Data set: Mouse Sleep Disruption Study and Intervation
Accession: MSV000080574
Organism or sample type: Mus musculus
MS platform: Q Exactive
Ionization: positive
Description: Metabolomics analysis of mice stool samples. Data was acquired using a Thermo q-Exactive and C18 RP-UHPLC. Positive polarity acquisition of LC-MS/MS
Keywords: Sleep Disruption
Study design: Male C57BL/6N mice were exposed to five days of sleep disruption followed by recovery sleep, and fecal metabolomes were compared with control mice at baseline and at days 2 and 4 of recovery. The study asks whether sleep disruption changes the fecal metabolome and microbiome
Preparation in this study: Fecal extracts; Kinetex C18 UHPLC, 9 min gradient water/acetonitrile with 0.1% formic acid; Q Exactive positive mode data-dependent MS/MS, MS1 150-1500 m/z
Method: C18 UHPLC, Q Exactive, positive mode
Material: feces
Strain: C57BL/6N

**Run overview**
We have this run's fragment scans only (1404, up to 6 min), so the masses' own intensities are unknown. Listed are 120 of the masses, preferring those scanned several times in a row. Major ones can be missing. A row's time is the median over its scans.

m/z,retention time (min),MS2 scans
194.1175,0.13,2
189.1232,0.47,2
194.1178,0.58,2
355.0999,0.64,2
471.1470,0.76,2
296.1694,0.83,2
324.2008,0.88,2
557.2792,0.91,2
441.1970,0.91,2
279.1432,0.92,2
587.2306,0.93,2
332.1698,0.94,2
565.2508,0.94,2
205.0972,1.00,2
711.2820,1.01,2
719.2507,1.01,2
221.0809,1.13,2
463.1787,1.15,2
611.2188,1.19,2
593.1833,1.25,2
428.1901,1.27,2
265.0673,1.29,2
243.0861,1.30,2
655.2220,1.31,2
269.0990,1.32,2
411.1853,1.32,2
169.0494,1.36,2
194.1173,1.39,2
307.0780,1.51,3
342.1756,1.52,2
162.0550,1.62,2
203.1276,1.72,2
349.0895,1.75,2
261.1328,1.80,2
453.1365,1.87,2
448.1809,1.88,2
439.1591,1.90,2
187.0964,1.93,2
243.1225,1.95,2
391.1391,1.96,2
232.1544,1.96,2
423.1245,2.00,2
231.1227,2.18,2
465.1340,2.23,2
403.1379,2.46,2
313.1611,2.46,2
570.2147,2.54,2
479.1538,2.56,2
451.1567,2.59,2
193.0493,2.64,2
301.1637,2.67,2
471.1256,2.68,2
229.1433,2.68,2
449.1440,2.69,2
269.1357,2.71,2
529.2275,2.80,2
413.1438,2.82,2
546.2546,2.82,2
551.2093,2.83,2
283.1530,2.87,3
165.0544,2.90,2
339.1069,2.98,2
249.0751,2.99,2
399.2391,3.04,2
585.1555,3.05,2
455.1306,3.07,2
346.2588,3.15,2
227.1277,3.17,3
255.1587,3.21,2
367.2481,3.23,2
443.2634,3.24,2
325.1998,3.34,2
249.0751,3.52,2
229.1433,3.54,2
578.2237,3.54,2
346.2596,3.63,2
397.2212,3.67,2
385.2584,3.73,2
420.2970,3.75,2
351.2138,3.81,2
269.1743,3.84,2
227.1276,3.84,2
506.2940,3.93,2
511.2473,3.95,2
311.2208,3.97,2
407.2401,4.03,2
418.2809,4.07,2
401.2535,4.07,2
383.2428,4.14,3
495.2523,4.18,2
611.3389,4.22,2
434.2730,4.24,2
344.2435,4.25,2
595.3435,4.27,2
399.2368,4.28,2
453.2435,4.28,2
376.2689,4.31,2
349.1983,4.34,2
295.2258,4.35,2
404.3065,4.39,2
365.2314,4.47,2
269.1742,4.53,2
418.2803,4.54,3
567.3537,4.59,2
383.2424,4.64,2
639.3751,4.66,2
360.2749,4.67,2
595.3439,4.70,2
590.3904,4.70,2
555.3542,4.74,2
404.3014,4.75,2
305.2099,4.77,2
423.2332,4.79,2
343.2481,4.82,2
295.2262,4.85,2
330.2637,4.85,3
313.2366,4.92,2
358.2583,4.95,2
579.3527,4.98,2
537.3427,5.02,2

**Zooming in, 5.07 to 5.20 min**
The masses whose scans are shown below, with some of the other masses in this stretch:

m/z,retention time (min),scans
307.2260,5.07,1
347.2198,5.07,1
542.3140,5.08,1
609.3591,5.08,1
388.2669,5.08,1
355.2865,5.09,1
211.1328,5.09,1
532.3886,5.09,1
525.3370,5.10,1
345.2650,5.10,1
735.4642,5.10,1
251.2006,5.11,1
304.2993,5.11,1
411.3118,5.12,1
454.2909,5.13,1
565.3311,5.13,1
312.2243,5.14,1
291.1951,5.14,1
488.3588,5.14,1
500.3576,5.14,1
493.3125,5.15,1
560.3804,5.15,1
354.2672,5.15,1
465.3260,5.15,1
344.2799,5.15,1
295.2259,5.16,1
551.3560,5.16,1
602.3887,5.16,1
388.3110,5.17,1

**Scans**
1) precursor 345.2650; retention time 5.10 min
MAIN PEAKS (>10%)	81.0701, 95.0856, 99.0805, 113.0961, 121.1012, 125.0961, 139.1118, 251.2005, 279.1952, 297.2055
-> Ion C19H37O5+, likely [M+H]+ of C19H36O5; structure open.
Annotated peaks: 297.2055 = C17H29O4+; 279.1952 = C17H27O3+; 251.2005 = C16H27O2+; 139.1118 = C9H15O+; 125.0961 = C8H13O+; 121.1012 = C9H13+; 113.0961 = C7H13O+; 99.0805 = C6H11O+; 95.0856 = C7H11+; 81.0701 = C6H9+

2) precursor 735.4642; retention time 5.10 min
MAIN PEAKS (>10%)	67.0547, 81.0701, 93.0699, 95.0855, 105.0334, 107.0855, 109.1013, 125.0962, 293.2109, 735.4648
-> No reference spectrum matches. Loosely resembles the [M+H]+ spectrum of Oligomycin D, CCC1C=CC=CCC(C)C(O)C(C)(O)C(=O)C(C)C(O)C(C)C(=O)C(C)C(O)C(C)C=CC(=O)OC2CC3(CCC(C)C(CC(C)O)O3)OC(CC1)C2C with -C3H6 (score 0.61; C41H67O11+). Tentative formulas, best first: C41H67O11+ 0.18; C48H63O6+ 0.08. Low-mass fragments fit 125.0962 C8H13O+, 109.1013 C8H13+, 107.0855 C8H11+, 95.0855 C7H11+, 93.0699 C7H9+, 81.0701 C6H9+, 67.0547 C5H7+.

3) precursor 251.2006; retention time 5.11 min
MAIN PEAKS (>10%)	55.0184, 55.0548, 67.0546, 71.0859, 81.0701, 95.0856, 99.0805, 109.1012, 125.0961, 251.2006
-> The ion is C16H27O2+.
Annotated peaks: 251.2006 = C16H27O2+ precursor; 125.0961 = C8H13O+; 109.1012 = C8H13+; 99.0805 = C6H11O+; 95.0856 = C7H11+; 81.0701 = C6H9+; 71.0859 = C5H11+; 67.0546 = C5H7+; 55.0548 = C4H7+; 55.0184 = C3H3O+

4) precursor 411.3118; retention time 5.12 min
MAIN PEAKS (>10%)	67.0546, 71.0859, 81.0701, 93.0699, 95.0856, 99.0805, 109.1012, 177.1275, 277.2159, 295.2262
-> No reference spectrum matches. Tentative formulas, best first: C24H43O5+ 0.55. The first would be C24H42O5 as [M+H]+. Assuming C24H43O5+: assigned product ions: 295.2262 C18H31O3+, 277.2159 C18H29O2+, 177.1275 C12H17O+, 109.1012 C8H13+, 99.0805 C6H11O+, 95.0856 C7H11+, 93.0699 C7H9+, 81.0701 C6H9+, 71.0859 C5H11+, 67.0546 C5H7+.

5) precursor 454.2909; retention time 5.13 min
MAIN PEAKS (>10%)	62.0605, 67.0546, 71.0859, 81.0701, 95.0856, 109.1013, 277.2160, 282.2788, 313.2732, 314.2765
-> Lipid: LPE 16:0 (C21H44NO7P, [M+H]+).
Annotated peaks: 313.2732 = C19H37O3+; 282.2788 = C18H36NO+; 277.2160 = C18H29O2+; 109.1013 = C8H13+; 95.0856 = C7H11+; 81.0701 = C6H9+; 71.0859 = C5H11+; 67.0546 = C5H7+; 62.0605 = C2H8NO+

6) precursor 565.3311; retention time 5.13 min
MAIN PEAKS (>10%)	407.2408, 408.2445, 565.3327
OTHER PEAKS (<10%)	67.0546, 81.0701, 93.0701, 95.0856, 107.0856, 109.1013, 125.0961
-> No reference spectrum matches. No confident formula. Low-mass fragments fit 109.1013 C8H13+, 107.0856 C8H11+, 95.0856 C7H11+, 93.0701 C7H9+, 81.0701 C6H9+, 67.0546 C5H7+.

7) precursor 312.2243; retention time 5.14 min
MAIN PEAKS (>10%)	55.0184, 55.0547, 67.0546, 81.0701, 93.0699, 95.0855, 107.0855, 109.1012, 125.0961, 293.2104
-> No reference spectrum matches. No confident formula. Low-mass fragments fit 109.1012 C8H13+, 107.0855 C8H11+, 95.0855 C7H11+, 93.0699 C7H9+, 81.0701 C6H9+, 67.0546 C5H7+, 55.0547 C4H7+, 55.0184 C3H3O+.

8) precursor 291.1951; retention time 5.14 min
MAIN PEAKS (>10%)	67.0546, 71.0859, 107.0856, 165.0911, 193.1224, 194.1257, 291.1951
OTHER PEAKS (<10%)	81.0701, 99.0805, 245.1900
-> The ion is C18H27O3+.
Annotated peaks: 291.1951 = C18H27O3+ precursor; 245.1900 = C17H25O+ (loss of CH2O2); 193.1224 = C12H17O2+ (loss of C6H10O); 165.0911 = C10H13O2+; 107.0856 = C8H11+; 99.0805 = C6H11O+; 81.0701 = C6H9+; 71.0859 = C5H11+; 67.0546 = C5H7+

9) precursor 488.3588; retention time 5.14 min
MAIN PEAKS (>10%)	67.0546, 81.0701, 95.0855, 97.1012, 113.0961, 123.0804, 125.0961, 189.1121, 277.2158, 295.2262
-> Tentative composition C26H50NO7+. This ion alone may not settle the call.
Annotated peaks: 295.2262 = C18H31O3+; 189.1121 = C9H17O4+; 125.0961 = C8H13O+; 123.0804 = C8H11O+; 113.0961 = C7H13O+; 97.1012 = C7H13+; 95.0855 = C7H11+; 81.0701 = C6H9+; 67.0546 = C5H7+

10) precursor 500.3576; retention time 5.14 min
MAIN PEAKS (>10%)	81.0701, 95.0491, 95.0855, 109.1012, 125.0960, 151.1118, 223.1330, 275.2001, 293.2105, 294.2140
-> Tentative composition C27H50NO7+.
Annotated peaks: 293.2105 = C18H29O3+; 223.1330 = C13H19O3+; 151.1118 = C10H15O+; 125.0960 = C8H13O+; 109.1012 = C8H13+; 95.0855 = C7H11+; 95.0491 = C6H7O+; 81.0701 = C6H9+

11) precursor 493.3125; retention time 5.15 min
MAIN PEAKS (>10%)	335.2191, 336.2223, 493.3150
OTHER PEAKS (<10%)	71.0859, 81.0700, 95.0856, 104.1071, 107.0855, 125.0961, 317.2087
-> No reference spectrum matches. No confident formula. Low-mass fragments fit 107.0855 C8H11+, 104.1071 C5H14NO+, 95.0856 C7H11+, 81.0700 C6H9+, 71.0859 C5H11+.

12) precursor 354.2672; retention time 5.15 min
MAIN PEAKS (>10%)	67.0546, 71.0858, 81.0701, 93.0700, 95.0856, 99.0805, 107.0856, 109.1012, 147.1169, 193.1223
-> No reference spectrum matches. No confident formula. Low-mass fragments fit 147.1169 C11H15+, 109.1012 C8H13+, 107.0856 C8H11+, 95.0856 C7H11+, 93.0700 C7H9+, 81.0701 C6H9+, 71.0858 C5H11+, 67.0546 C5H7+.

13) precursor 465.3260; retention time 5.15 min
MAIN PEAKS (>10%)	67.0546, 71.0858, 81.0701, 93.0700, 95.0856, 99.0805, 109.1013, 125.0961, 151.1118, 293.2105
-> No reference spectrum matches. Tentative formulas, best first: C25H45N4O2S+ 0.11. Low-mass fragments fit 151.1118 C10H15O+, 109.1013 C8H13+, 95.0856 C7H11+, 93.0700 C7H9+, 81.0701 C6H9+, 71.0858 C5H11+, 67.0546 C5H7+.

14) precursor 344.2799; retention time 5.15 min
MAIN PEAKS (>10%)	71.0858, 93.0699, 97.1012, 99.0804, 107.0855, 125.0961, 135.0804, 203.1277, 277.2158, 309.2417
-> Ion C19H38NO4+, likely [M+NH4]+ of C19H34O4; structure open.
Annotated peaks: 309.2417 = C19H33O3+ (loss of H2O + NH3); 277.2158 = C18H29O2+; 203.1277 = C10H19O4+; 135.0804 = C9H11O+; 125.0961 = C8H13O+; 107.0855 = C8H11+; 99.0804 = C6H11O+; 97.1012 = C7H13+; 93.0699 = C7H9+; 71.0858 = C5H11+

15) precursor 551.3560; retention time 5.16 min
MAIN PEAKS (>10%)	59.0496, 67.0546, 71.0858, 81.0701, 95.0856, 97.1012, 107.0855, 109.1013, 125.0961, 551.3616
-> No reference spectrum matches. Tentative formulas, best first: C31H51O8+ 0.45. Low-mass fragments fit 109.1013 C8H13+, 107.0855 C8H11+, 97.1012 C7H13+, 95.0856 C7H11+, 81.0701 C6H9+, 71.0858 C5H11+, 67.0546 C5H7+, 59.0496 C3H7O+.

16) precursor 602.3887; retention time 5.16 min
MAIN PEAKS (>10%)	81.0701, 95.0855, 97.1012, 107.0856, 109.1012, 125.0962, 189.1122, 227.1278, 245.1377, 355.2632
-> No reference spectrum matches. Tentative formulas, best first: C31H56NO10+ 0.51. Assuming C31H56NO10+: assigned ions: 245.1377 C12H21O5+, 227.1278 C12H19O4+, 189.1122 C9H17O4+, 125.0962 C8H13O+, 109.1012 C8H13+, 107.0856 C8H11+, 97.1012 C7H13+, 95.0855 C7H11+, 81.0701 C6H9+.

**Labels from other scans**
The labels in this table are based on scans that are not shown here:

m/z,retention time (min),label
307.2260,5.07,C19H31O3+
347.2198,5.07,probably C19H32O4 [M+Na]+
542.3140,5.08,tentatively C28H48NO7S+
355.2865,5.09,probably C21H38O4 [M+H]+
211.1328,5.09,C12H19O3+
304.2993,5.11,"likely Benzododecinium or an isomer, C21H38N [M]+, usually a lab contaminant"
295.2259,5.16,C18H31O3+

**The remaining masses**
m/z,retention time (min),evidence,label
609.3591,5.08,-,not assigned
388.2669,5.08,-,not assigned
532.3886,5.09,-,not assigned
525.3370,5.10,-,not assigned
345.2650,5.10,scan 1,probably C19H36O5 [M+H]+
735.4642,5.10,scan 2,not assigned
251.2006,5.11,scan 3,C16H27O2+
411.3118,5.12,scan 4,not assigned
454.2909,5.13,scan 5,"LPE 16:0, C21H44NO7P [M+H]+"
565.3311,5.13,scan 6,not assigned
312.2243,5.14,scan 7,not assigned
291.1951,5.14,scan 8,C18H27O3+
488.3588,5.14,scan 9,tentatively C26H50NO7+
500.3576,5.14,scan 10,tentatively C27H50NO7+
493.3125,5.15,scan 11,not assigned
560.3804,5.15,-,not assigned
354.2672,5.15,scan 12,not assigned
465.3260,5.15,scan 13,not assigned
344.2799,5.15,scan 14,probably C19H34O4 [M+NH4]+
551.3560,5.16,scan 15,not assigned
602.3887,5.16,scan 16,not assigned
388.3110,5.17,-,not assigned